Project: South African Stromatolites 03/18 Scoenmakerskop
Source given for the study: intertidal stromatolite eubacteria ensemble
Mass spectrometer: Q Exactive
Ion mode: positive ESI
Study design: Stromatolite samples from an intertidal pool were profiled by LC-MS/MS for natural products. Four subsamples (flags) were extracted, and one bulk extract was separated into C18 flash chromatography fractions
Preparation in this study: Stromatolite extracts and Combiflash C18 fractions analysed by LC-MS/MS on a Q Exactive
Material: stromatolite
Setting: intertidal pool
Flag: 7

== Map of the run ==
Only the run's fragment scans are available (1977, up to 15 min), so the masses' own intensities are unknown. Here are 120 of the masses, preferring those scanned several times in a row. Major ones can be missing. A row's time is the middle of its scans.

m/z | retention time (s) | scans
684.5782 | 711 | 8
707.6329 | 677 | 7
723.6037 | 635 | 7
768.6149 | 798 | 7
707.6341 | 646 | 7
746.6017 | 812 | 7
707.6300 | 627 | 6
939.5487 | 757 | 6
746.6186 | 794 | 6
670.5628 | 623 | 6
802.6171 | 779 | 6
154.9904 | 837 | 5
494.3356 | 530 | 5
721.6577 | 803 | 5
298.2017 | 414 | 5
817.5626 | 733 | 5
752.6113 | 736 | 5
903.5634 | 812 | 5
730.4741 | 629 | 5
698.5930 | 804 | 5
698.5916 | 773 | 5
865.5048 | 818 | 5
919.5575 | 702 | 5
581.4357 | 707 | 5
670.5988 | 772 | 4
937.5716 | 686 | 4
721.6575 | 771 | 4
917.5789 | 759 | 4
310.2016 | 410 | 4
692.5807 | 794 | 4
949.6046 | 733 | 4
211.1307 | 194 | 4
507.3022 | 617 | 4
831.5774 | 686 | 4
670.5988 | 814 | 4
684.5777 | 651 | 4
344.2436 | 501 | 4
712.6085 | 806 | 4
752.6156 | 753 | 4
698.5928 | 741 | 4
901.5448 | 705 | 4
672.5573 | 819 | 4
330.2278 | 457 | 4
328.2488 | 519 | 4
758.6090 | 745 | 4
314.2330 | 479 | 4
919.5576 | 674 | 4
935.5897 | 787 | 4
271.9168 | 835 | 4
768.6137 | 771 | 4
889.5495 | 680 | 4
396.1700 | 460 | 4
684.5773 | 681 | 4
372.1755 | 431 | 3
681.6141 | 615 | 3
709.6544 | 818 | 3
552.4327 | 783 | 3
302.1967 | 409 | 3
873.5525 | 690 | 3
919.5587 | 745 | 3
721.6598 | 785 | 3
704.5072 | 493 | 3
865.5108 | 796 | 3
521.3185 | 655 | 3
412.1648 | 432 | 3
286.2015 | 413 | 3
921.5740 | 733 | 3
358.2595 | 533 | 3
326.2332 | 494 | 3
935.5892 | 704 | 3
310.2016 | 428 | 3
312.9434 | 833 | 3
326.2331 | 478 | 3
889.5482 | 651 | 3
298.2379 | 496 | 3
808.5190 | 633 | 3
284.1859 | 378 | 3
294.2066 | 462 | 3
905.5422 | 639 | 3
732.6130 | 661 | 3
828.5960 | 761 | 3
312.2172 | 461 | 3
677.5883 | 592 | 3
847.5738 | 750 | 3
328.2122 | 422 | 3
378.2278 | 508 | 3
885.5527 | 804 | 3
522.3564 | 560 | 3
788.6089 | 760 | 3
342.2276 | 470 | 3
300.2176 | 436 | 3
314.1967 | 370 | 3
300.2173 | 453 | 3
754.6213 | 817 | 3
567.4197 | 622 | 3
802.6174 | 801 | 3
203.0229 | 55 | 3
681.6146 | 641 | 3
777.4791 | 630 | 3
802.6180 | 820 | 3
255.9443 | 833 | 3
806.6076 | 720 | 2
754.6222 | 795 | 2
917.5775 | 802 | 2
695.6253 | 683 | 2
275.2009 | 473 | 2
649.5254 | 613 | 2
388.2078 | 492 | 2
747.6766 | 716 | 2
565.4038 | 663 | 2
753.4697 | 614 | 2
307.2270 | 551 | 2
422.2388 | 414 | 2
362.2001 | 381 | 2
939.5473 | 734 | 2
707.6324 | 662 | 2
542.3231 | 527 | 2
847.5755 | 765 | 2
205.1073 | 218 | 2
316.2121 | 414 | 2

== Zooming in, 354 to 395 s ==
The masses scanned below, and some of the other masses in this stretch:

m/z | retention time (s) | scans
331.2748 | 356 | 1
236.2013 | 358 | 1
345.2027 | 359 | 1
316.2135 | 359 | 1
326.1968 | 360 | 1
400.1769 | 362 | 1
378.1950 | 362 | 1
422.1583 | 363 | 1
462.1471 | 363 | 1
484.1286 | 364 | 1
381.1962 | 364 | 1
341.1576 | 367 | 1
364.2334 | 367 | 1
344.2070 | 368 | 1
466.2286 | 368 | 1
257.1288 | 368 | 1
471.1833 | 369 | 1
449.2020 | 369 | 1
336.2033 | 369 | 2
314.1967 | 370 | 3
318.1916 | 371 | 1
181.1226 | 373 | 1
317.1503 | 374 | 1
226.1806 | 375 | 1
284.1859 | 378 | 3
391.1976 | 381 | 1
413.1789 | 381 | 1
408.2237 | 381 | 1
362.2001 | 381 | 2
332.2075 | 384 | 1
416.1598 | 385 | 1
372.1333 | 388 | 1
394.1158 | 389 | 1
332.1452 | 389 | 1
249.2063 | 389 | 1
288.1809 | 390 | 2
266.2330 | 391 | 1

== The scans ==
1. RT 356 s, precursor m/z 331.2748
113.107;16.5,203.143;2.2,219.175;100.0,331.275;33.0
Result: Likely formula C21H34N2O ([M+H]+, ion C21H35N2O+). Class: Benzene and substituted derivatives.
Peak formulas, by exact mass:
  113.107 = C6H13N2+
  219.175 = C15H23O+ (loss of C6H12N2)
  331.275 = C21H35N2O+ precursor

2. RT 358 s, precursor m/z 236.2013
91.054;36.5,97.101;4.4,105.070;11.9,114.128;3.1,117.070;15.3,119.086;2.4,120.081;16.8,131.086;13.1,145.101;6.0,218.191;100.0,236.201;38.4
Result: Likely formula C15H25NO ([M+H]+, ion C15H26NO+).
Ranked candidates for C15H25NO [M+H]+:
  2-amino-1-phenylnonan-3-ol, CCCCCCC(O)C(N)Cc1ccccc1: 0.12
  2-amino-7-methyl-1-phenyloctan-3-ol, CC(C)CCCC(O)C(N)Cc1ccccc1: 0.04
  other: 0.84
Peak formulas, by exact mass:
  91.054 = C7H7+ (loss of C8H19NO)
  97.101 = C7H13+ (loss of C8H13NO)
  105.070 = C8H9+ (loss of C7H17NO)
  117.070 = C9H9+
  120.081 = C8H10N+ (loss of C7H16O)
  218.191 = C15H24N+ (loss of H2O)
  236.201 = C15H26NO+ precursor

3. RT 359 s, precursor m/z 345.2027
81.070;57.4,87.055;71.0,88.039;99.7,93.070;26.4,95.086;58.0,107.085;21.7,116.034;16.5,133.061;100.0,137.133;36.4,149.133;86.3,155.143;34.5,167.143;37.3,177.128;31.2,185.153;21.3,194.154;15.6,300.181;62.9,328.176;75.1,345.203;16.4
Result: Likely formula C16H28N2O6 ([M+H]+, ion C16H29N2O6+).
Peak formulas, by exact mass:
  81.070 = C6H9+
  87.055 = C3H7N2O+
  88.039 = C3H6NO2+
  93.070 = C7H9+
  95.086 = C7H11+
  107.085 = C8H11+
  116.034 = C4H6NO3+
  133.061 = C4H9N2O3+
  137.133 = C10H17+
  149.133 = C11H17+ (loss of C5H12N2O6)
  155.143 = C10H19O+ (loss of C6H10N2O5)
  167.143 = C11H19O+ (loss of C5H10N2O5)
  177.128 = C12H17O+ (loss of C4H12N2O5)
  185.153 = C11H21O2+ (loss of C5H8N2O4)
  194.154 = C12H20NO+ (loss of C4H9NO5)
  300.181 = C15H26NO5+ (loss of CH3NO)
  328.176 = C16H26NO6+ (loss of NH3)
  345.203 = C16H29N2O6+ precursor

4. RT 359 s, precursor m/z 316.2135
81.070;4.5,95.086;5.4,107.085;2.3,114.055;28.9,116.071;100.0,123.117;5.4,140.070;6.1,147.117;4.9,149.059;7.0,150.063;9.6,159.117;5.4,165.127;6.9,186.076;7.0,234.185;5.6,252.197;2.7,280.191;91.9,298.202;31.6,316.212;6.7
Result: Ion formula probably C16H30NO5+.
Peak formulas, by exact mass:
  81.070 = C6H9+
  95.086 = C7H11+
  114.055 = C5H8NO2+
  116.071 = C5H10NO2+
  123.117 = C9H15+ (loss of C7H15NO5)
  140.070 = C7H10NO2+ (loss of C9H20O3)
  147.117 = C11H15+
  149.059 = C9H9O2+
  159.117 = C12H15+
  165.127 = C11H17O+ (loss of C5H13NO4)
  186.076 = C8H12NO4+ (loss of C8H18O)
  234.185 = C15H24NO+
  280.191 = C16H26NO3+ (loss of 2 H2O)
  298.202 = C16H28NO4+ (loss of H2O)
  316.212 = C16H30NO5+ precursor

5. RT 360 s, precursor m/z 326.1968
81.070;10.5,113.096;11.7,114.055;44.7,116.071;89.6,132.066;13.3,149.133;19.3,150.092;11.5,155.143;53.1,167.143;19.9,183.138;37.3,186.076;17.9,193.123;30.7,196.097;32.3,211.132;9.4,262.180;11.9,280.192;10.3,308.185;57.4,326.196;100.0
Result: The ion is C17H28NO5+.
Peak formulas, by exact mass:
  81.070 = C6H9+
  113.096 = C7H13O+
  114.055 = C5H8NO2+
  116.071 = C5H10NO2+
  132.066 = C5H10NO3+ (loss of C12H18O2)
  149.133 = C11H17+ (loss of C6H11NO5)
  150.092 = C9H12NO+ (loss of C8H16O4)
  155.143 = C10H19O+ (loss of C7H9NO4)
  167.143 = C11H19O+ (loss of C6H9NO4)
  183.138 = C11H19O2+ (loss of C6H9NO3)
  186.076 = C8H12NO4+ (loss of C9H16O)
  193.123 = C12H17O2+ (loss of C5H11NO3)
  196.097 = C10H14NO3+ (loss of C7H14O2)
  262.180 = C16H24NO2+ (loss of CH2O2 + H2O)
  280.192 = C16H26NO3+ (loss of CH2O2)
  308.185 = C17H26NO4+ (loss of H2O)
  326.196 = C17H28NO5+ precursor

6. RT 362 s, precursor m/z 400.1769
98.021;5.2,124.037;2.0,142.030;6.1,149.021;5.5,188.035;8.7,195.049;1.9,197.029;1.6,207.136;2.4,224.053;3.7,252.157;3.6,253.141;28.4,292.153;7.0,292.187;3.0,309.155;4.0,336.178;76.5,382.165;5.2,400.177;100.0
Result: Likely formula C17H31NO6S ([M+Na]+, ion C17H31NNaO6S+).
Peak formulas, by exact mass:
  98.021 = C2H5NNaO2+
  149.021 = C6H6NaO3+
  224.053 = C8H11NNaO5+ (loss of C9H20OS)
  252.157 = C12H23NNaO3+ (loss of C5H8O3S)
  253.141 = C12H22NaO4+ (loss of C5H9NO2S)
  292.153 = C14H23NNaO4+ (loss of C3H8O2S)
  336.178 = C16H27NNaO5+ (loss of CH4OS)
  382.165 = C17H29NNaO5S+ (loss of H2O)
  400.177 = C17H31NNaO6S+ precursor

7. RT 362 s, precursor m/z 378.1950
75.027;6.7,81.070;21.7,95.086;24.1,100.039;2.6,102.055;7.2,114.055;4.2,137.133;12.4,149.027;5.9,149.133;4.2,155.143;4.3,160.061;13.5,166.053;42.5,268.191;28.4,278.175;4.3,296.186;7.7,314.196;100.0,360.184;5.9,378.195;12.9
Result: Elutes with scan 6, and the two masses fit one molecule, C17H31NO6S, as [M+Na]+ there and [M+H]+ here. The ion is then C17H32NO6S+.
Peak formulas, by exact mass:
  75.027 = C3H7S+
  81.070 = C6H9+
  95.086 = C7H11+
  102.055 = C4H8NO2+
  114.055 = C5H8NO2+
  137.133 = C10H17+
  149.027 = C5H9O3S+
  149.133 = C11H17+
  155.143 = C10H19O+
  160.061 = C6H10NO4+
  166.053 = C5H12NO3S+
  268.191 = C15H26NO3+ (loss of C2H6O3S)
  278.175 = C16H24NO3+
  296.186 = C16H26NO4+
  314.196 = C16H28NO5+ (loss of CH4OS)
  360.184 = C17H30NO5S+ (loss of H2O)
  378.195 = C17H32NO6S+ precursor

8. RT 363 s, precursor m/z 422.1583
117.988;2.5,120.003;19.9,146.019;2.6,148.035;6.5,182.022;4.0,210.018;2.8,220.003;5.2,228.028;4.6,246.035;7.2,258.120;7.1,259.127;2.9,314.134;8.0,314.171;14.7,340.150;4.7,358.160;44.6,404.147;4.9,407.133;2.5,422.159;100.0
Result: Appears at about the same time as scan 6, and together they fit one molecule, C17H31NO6S, as [M+Na]+ there and [M+2Na-H]+ here. From this scan alone: Mass differences fit H2O to 404.147. Ranked ion formulas (unconfirmed): C18H33NO4PS2+, score 0.35.

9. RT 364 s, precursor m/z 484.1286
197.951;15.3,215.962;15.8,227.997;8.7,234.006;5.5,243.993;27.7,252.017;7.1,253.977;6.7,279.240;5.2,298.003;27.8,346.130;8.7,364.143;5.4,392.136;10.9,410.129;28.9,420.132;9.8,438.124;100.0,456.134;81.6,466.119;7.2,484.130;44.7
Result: Mass differences fit CO to 456.134, CH2O2 to 438.124, C2H2O3 to 410.129.

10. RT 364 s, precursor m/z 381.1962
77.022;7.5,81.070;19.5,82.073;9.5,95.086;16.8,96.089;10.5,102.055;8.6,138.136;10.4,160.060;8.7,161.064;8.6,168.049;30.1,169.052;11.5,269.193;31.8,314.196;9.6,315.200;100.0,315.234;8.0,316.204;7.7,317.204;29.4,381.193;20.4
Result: Fragments with one fitting formula: 102.055 C4H8NO2+, 95.086 C7H11+, 81.070 C6H9+.

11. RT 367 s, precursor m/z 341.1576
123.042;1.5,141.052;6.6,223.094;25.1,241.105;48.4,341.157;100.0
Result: Likely formula C15H26O7 ([M+Na]+, ion C15H26NaO7+).
Peak formulas, by exact mass:
  141.052 = C5H10NaO3+
  223.094 = C10H16NaO4+ (loss of C5H10O3)
  241.105 = C10H18NaO5+ (loss of C5H8O2)
  341.157 = C15H26NaO7+ precursor

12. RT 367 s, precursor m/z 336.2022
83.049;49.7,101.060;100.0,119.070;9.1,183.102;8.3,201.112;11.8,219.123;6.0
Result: Appears at about the same time as scan 11, and the two masses fit one molecule, C15H26O7, as [M+Na]+ there and [M+NH4]+ here. So this ion is probably C15H30NO7+.
Peak formulas, by exact mass:
  83.049 = C5H7O+
  101.060 = C5H9O2+
  119.070 = C5H11O3+
  183.102 = C10H15O3+
  201.112 = C10H17O4+ (loss of C5H13NO3)
  219.123 = C10H19O5+ (loss of C5H11NO2)

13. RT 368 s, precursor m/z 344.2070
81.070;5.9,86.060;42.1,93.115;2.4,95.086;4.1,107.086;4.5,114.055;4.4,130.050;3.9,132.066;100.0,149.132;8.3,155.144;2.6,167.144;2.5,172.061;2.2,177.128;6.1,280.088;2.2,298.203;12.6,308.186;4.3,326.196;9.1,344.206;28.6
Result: Likely formula C17H29NO6 ([M+H]+, ion C17H30NO6+).
Peak formulas, by exact mass:
  81.070 = C6H9+
  86.060 = C4H8NO+
  95.086 = C7H11+
  107.086 = C8H11+
  114.055 = C5H8NO2+
  132.066 = C5H10NO3+
  149.132 = C11H17+ (loss of C6H13NO6)
  177.128 = C12H17O+ (loss of C5H13NO5)
  298.203 = C16H28NO4+ (loss of CH2O2)
  308.186 = C17H26NO4+ (loss of 2 H2O)
  326.196 = C17H28NO5+ (loss of H2O)
  344.206 = C17H30NO6+ precursor

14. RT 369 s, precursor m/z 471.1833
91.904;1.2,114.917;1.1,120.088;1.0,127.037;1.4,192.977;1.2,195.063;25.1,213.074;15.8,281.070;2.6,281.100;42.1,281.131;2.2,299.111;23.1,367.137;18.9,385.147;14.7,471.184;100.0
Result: [M+Na]+ of C20H32O11; a weak lead is CC(O)CC(=O)OC(C)CC(=O)OC(C)CC(=O)OC(C)CC(=O)OC(C)CC(=O)O or something close to it.
Ranked candidates for C20H32O11 [M+Na]+:
  CC(O)CC(=O)OC(C)CC(=O)OC(C)CC(=O)OC(C)CC(=O)OC(C)CC(=O)O: 0.46
  other: 0.54
Peak formulas, by exact mass:
  195.063 = C8H12NaO4+
  213.074 = C8H14NaO5+
  281.100 = C12H18NaO6+ (loss of C8H14O5)
  299.111 = C12H20NaO7+ (loss of C8H12O4)
  367.137 = C16H24NaO8+ (loss of C4H8O3)
  385.147 = C16H26NaO9+ (loss of C4H6O2)
  471.184 = C20H32NaO11+ precursor

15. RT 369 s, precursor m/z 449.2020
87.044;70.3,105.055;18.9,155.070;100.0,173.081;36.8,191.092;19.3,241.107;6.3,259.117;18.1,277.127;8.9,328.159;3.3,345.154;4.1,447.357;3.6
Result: Comes out with scan 14, and the two masses fit one molecule, C20H32O11, as [M+Na]+ there and [M+H]+ here. So this ion is probably C20H33O11+.
Peak formulas, by exact mass:
  87.044 = C4H7O2+
  105.055 = C4H9O3+
  155.070 = C8H11O3+
  173.081 = C8H13O4+
  191.092 = C8H15O5+
  241.107 = C12H17O5+
  259.117 = C12H19O6+ (loss of C8H14O5)
  277.127 = C12H21O7+ (loss of C8H12O4)
  345.154 = C16H25O8+ (loss of C4H8O3)

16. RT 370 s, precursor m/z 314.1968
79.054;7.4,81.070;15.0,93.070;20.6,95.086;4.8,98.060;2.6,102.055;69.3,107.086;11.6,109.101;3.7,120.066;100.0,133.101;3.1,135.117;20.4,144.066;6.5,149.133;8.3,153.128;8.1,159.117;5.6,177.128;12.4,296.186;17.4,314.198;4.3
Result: Level 3: related to FA 11:1 amide of threonine, with +CO (+27.9949 Da). Ion C16H28NO5+, neutral C16H27NO5. Treat the relationship as a lead only.
Peak formulas, by exact mass:
  79.054 = C6H7+
  81.070 = C6H9+
  93.070 = C7H9+
  95.086 = C7H11+
  102.055 = C4H8NO2+
  107.086 = C8H11+
  109.101 = C8H13+
  120.066 = C4H10NO3+ (loss of C12H18O2)
  149.133 = C11H17+ (loss of C5H11NO5)
  177.128 = C12H17O+ (loss of C4H11NO4)
  296.186 = C16H26NO4+ (loss of H2O)
  314.198 = C16H28NO5+ precursor

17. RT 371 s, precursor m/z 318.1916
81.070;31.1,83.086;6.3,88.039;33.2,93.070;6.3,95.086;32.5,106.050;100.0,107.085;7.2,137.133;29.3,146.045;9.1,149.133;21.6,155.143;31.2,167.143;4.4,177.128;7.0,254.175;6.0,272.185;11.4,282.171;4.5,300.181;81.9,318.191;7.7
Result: Likely formula C15H27NO6 ([M+H]+, ion C15H28NO6+). Class: Carboxylic acids and derivatives.
Peak formulas, by exact mass:
  81.070 = C6H9+
  83.086 = C6H11+
  88.039 = C3H6NO2+
  93.070 = C7H9+
  95.086 = C7H11+
  106.050 = C3H8NO3+
  107.085 = C8H11+
  137.133 = C10H17+ (loss of C5H11NO6)
  146.045 = C5H8NO4+ (loss of C10H20O2)
  149.133 = C11H17+ (loss of C4H11NO6)
  155.143 = C10H19O+ (loss of C5H9NO5)
  167.143 = C11H19O+ (loss of C4H9NO5)
  177.128 = C12H17O+
  254.175 = C14H24NO3+ (loss of CH2O2 + H2O)
  272.185 = C14H26NO4+ (loss of CH2O2)
  282.171 = C15H24NO4+ (loss of 2 H2O)
  300.181 = C15H26NO5+ (loss of H2O)
  318.191 = C15H28NO6+ precursor

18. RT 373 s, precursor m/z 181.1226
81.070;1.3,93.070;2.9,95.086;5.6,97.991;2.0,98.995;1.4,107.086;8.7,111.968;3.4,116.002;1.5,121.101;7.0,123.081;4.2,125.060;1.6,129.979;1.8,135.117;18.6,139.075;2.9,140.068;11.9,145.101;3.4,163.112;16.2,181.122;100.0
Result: Likely Dihydroactinidiolide, CC1(C)CCCC2(C)OC(=O)C=C12 or a close isomer (C11H16O2, [M+H]+).
Ranked candidates for C11H16O2 [M+H]+:
  Dihydroactinidiolide, CC1(C)CCCC2(C)OC(=O)C=C12: 0.41
  other: 0.59
Peak formulas, by exact mass:
  81.070 = C6H9+ (loss of C5H8O2)
  93.070 = C7H9+ (loss of C4H8O2)
  95.086 = C7H11+ (loss of C4H6O2)
  107.086 = C8H11+ (loss of C3H6O2)
  121.101 = C9H13+ (loss of C2H4O2)
  123.081 = C8H11O+ (loss of C3H6O)
  125.060 = C7H9O2+ (loss of C4H8)
  135.117 = C10H15+ (loss of CH2O2)
  139.075 = C8H11O2+ (loss of C3H6)
  145.101 = C11H13+ (loss of 2 H2O)
  163.112 = C11H15O+ (loss of H2O)
  181.122 = C11H17O2+ precursor

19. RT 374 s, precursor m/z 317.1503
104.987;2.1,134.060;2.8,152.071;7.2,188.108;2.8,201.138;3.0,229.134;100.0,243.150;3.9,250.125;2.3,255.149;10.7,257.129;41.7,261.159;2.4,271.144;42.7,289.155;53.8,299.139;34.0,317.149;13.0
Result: Likely formula C17H20N2O4 ([M+H]+, ion C17H21N2O4+). Class: Tetrapyrroles and derivatives.
Ranked candidates for C17H20N2O4 [M+H]+:
  CCC1=C(C)C(=O)NC1=Cc1[nH]c(C=O)c(CCC(=O)O)c1C (in silico): 0.11
  CCC1=C(C)C(=Cc2[nH]c(C=O)c(CCC(=O)O)c2C)NC1=O (in silico): 0.05
  other: 0.84
Peak formulas, by exact mass:
  152.071 = C8H10NO2+ (loss of C9H11NO2)
  229.134 = C14H17N2O+ (loss of C3H4O3)
  255.149 = C16H19N2O+ (loss of CH2O3)
  257.129 = C15H17N2O2+ (loss of C2H4O2)
  271.144 = C16H19N2O2+ (loss of CH2O2)
  289.155 = C16H21N2O3+ (loss of CO)
  299.139 = C17H19N2O3+ (loss of H2O)
  317.149 = C17H21N2O4+ precursor

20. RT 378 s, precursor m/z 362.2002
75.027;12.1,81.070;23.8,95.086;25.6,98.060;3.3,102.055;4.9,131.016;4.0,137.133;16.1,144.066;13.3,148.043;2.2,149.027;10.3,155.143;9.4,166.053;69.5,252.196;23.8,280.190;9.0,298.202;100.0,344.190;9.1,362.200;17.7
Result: Ion formula probably C17H32NO5S+.
Peak formulas, by exact mass:
  75.027 = C3H7S+
  81.070 = C6H9+
  95.086 = C7H11+
  102.055 = C4H8NO2+
  137.133 = C10H17+
  144.066 = C6H10NO3+
  149.027 = C5H9O3S+
  155.143 = C10H19O+
  166.053 = C5H12NO3S+ (loss of C12H20O2)
  252.196 = C15H26NO2+ (loss of C2H6O3S)
  280.190 = C16H26NO3+
  298.202 = C16H28NO4+ (loss of CH4OS)
  344.190 = C17H30NO4S+ (loss of H2O)
  362.200 = C17H32NO5S+ precursor

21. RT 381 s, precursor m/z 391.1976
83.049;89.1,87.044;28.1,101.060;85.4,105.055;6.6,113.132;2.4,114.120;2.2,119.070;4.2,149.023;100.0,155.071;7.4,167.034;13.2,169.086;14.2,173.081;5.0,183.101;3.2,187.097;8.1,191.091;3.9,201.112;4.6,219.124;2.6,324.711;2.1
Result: Likely formula C18H30O9 ([M+H]+, ion C18H31O9+).
Peak formulas, by exact mass:
  83.049 = C5H7O+
  87.044 = C4H7O2+
  101.060 = C5H9O2+
  105.055 = C4H9O3+
  119.070 = C5H11O3+
  149.023 = C8H5O3+
  155.071 = C8H11O3+
  167.034 = C8H7O4+
  169.086 = C9H13O3+
  173.081 = C8H13O4+
  187.097 = C9H15O4+
  201.112 = C10H17O4+ (loss of C8H14O5)

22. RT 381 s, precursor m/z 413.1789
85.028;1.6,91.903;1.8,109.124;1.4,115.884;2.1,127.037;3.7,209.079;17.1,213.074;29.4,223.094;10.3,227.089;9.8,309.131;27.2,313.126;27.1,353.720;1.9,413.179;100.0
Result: Appears at about the same time as scan 21, and together they fit one molecule, C18H30O9, as [M+H]+ there and [M+Na]+ here. The ion is then C18H30NaO9+.
Ranked candidates for C18H30O9 [M+Na]+:
  CCOC(=O)CC(C)OC(=O)CC(C)OC(=O)CC(C)OC(=O)CC(C)O (in silico): 0.19
  other: 0.81
Peak formulas, by exact mass:
  85.028 = C4H5O2+
  127.037 = C4H8NaO3+
  209.079 = C9H14NaO4+
  213.074 = C8H14NaO5+
  223.094 = C10H16NaO4+ (loss of C8H14O5)
  227.089 = C9H16NaO5+ (loss of C9H14O4)
  309.131 = C14H22NaO6+ (loss of C4H8O3)
  313.126 = C13H22NaO7+ (loss of C5H8O2)
  413.179 = C18H30NaO9+ precursor

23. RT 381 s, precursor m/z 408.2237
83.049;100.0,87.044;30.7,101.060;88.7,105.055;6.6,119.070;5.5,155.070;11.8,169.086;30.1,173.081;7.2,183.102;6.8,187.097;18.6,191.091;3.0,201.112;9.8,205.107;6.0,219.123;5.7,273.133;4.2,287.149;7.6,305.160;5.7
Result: Comes out with scan 21, and the two masses fit one molecule, C18H30O9, as [M+H]+ there and [M+NH4]+ here. The ion is then C18H34NO9+.
Peak formulas, by exact mass:
  83.049 = C5H7O+
  87.044 = C4H7O2+
  101.060 = C5H9O2+
  105.055 = C4H9O3+
  119.070 = C5H11O3+
  155.070 = C8H11O3+
  169.086 = C9H13O3+
  173.081 = C8H13O4+
  183.102 = C10H15O3+
  187.097 = C9H15O4+
  201.112 = C10H17O4+
  205.107 = C9H17O5+
  219.123 = C10H19O5+ (loss of C8H15NO4)
  273.133 = C13H21O6+ (loss of C5H13NO3)
  287.149 = C14H23O6+ (loss of C4H11NO3)
  305.160 = C14H25O7+ (loss of C4H9NO2)

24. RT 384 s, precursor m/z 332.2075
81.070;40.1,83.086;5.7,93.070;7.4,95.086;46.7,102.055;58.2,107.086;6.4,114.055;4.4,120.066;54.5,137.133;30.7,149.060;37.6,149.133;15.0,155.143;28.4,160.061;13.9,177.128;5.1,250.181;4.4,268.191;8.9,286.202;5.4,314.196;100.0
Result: Likely formula C16H29NO6 ([M+H]+, ion C16H30NO6+). Class: Carboxylic acids and derivatives.
Peak formulas, by exact mass:
  81.070 = C6H9+
  83.086 = C6H11+
  93.070 = C7H9+
  95.086 = C7H11+
  102.055 = C4H8NO2+
  107.086 = C8H11+
  114.055 = C5H8NO2+
  120.066 = C4H10NO3+
  137.133 = C10H17+ (loss of C6H13NO6)
  149.060 = C9H9O2+
  149.133 = C11H17+ (loss of C5H13NO6)
  155.143 = C10H19O+ (loss of C6H11NO5)
  160.061 = C6H10NO4+ (loss of C10H20O2)
  177.128 = C12H17O+
  250.181 = C15H24NO2+
  268.191 = C15H26NO3+ (loss of CH2O2 + H2O)
  286.202 = C15H28NO4+ (loss of CH2O2)
  314.196 = C16H28NO5+ (loss of H2O)

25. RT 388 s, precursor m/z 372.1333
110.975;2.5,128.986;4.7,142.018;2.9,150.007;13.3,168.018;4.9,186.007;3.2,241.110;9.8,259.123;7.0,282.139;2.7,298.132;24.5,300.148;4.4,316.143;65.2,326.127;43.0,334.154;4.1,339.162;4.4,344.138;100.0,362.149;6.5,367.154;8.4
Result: Mass differences fit CO to 344.138, CH2O2 to 326.127, C2H2O3 to 298.132.

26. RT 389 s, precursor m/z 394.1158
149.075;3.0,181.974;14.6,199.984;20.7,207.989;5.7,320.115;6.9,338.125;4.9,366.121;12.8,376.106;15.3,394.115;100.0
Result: Mass differences fit H2O to 376.106, CO to 366.121, C2H2O3 to 320.115.

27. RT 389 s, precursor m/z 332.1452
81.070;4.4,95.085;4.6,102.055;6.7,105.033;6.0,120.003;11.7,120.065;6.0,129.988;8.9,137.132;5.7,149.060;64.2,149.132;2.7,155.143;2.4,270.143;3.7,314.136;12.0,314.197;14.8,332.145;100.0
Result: Best formula C13H21N3O7 as [M+H]+; not identified further.
Peak formulas, by exact mass:
  81.070 = C6H9+
  95.085 = C7H11+
  102.055 = C4H8NO2+
  105.033 = C7H5O+
  120.065 = C4H10NO3+
  137.132 = C10H17+ (loss of C3H5N3O7)
  149.060 = C9H9O2+ (loss of C4H13N3O5)
  149.132 = C11H17+ (loss of C2H5N3O7)
  314.136 = C13H20N3O6+ (loss of H2O)
  332.145 = C13H22N3O7+ precursor

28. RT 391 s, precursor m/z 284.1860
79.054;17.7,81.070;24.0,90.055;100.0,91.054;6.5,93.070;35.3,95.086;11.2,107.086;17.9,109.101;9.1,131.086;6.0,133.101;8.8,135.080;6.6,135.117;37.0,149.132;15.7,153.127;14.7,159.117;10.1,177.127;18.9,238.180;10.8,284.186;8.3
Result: The ion is C15H26NO4+.
Peak formulas, by exact mass:
  79.054 = C6H7+
  81.070 = C6H9+
  90.055 = C3H8NO2+ (loss of C12H18O2)
  91.054 = C7H7+ (loss of C8H19NO4)
  93.070 = C7H9+ (loss of C8H17NO4)
  95.086 = C7H11+ (loss of C8H15NO4)
  107.086 = C8H11+ (loss of C7H15NO4)
  109.101 = C8H13+ (loss of C7H13NO4)
  131.086 = C10H11+
  133.101 = C10H13+ (loss of C5H13NO4)
  135.080 = C9H11O+ (loss of C6H15NO3)
  135.117 = C10H15+ (loss of C5H11NO4)
  149.132 = C11H17+ (loss of C4H9NO4)
  153.127 = C10H17O+ (loss of C5H9NO3)
  159.117 = C12H15+
  177.127 = C12H17O+ (loss of C3H9NO3)
  238.180 = C14H24NO2+ (loss of CH2O2)
  284.186 = C15H26NO4+ precursor

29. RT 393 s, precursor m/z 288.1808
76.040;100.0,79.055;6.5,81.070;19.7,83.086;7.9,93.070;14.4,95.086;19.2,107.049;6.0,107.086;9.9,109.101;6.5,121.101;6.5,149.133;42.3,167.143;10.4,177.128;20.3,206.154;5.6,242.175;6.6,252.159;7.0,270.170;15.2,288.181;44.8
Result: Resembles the [M+H]+ spectrum of 3-hydroxyundecanoyl glycine (CCCCCCCCC(O)CC(=O)NCC(=O)O, m/z 260.1856); the precursor differs by +CO. Likely C14H25NO5, observed as [M+H]+. The link is tentative.
Peak formulas, by exact mass:
  76.040 = C2H6NO2+
  79.055 = C6H7+
  81.070 = C6H9+
  83.086 = C6H11+
  93.070 = C7H9+ (loss of C7H17NO5)
  95.086 = C7H11+ (loss of C7H15NO5)
  107.049 = C7H7O+
  107.086 = C8H11+ (loss of C6H15NO5)
  109.101 = C8H13+ (loss of C6H13NO5)
  121.101 = C9H13+ (loss of C5H13NO5)
  149.133 = C11H17+ (loss of C3H9NO5)
  167.143 = C11H19O+ (loss of C3H7NO4)
  177.128 = C12H17O+
  242.175 = C13H24NO3+ (loss of CH2O2)
  270.170 = C14H24NO4+ (loss of H2O)
  288.181 = C14H26NO5+ precursor

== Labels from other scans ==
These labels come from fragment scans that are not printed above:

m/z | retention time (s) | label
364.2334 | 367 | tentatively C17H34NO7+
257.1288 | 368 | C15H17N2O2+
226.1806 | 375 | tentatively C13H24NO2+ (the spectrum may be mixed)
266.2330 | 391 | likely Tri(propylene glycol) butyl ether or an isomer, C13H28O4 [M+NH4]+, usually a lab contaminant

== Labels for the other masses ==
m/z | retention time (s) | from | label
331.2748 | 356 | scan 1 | probably C21H34N2O [M+H]+
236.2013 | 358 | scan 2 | probably C15H25NO [M+H]+
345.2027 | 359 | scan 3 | probably C16H28N2O6 [M+H]+
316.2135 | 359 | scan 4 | tentatively C16H30NO5+
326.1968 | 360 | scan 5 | C17H28NO5+
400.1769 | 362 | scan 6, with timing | probably [M+Na]+ of the molecule that gives 378.1950 (C17H31NO6S)
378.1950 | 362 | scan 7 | probably C17H31NO6S [M+H]+
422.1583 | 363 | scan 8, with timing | probably [M+2Na-H]+ of the molecule that gives 378.1950 (C17H31NO6S)
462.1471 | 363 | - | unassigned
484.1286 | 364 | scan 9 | unassigned
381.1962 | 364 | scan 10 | unassigned
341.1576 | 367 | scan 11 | probably C15H26O7 [M+Na]+
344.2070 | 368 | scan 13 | probably C17H29NO6 [M+H]+
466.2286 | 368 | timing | probably [M+NH4]+ of the molecule that gives 471.1833 (C20H32O11)
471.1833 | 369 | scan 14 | tentatively CC(O)CC(=O)OC(C)CC(=O)OC(C)CC(=O)OC(C)CC(=O)OC(C)CC(=O)O or an isomer, C20H32O11 [M+Na]+
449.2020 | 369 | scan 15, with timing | probably [M+H]+ of the molecule that gives 471.1833 (C20H32O11)
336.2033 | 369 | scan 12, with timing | probably [M+NH4]+ of the molecule that gives 341.1576 (C15H26O7)
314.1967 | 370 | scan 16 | C16H28NO5+
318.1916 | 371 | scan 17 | probably C15H27NO6 [M+H]+
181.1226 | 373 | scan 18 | likely Dihydroactinidiolide or an isomer, C11H16O2 [M+H]+
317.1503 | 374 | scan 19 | probably C17H20N2O4 [M+H]+
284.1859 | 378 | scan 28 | C15H26NO4+
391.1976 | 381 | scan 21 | probably C18H30O9 [M+H]+
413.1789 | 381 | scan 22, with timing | probably [M+Na]+ of the molecule that gives 391.1976 (C18H30O9)
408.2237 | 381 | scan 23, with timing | probably [M+NH4]+ of the molecule that gives 391.1976 (C18H30O9)
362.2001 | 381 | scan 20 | tentatively C17H32NO5S+
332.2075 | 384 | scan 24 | probably C16H29NO6 [M+H]+
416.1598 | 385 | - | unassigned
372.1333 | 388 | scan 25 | unassigned
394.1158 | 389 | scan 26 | unassigned
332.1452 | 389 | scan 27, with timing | probably C13H21N3O7 [M+H]+, though it may just be [M+2Na-H]+ of the molecule that gives 288.1809 (C14H25NO5)
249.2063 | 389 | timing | probably [M+H]+ of the molecule that gives 266.2330 (likely Tri(propylene glycol) butyl ether or an isomer), usually a lab contaminant
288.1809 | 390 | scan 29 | probably C14H25NO5 [M+H]+

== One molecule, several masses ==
- At 362 s, 3 masses probably come from one molecule, C17H31NO6S: 378.1950 [M+H]+, 400.1769 [M+Na]+ and 422.1583 [M+2Na-H]+.
- At 367 s, 2 masses probably come from one molecule, C15H26O7: 341.1576 [M+Na]+ and 336.2033 [M+NH4]+.
- At 369 s, 3 masses probably come from one molecule, tentatively CC(O)CC(=O)OC(C)CC(=O)OC(C)CC(=O)OC(C)CC(=O)OC(C)CC(=O)O or an isomer (C20H32O11): 471.1833 [M+Na]+, 449.2020 [M+H]+ and 466.2286 [M+NH4]+.
- At 381 s, 3 masses probably come from one molecule, C18H30O9: 391.1976 [M+H]+, 413.1789 [M+Na]+ and 408.2237 [M+NH4]+.
- At 391 s, 2 masses probably come from one molecule, likely Tri(propylene glycol) butyl ether or an isomer (C13H28O4), usually a lab contaminant: 266.2330 [M+NH4]+ and 249.2063 [M+H]+.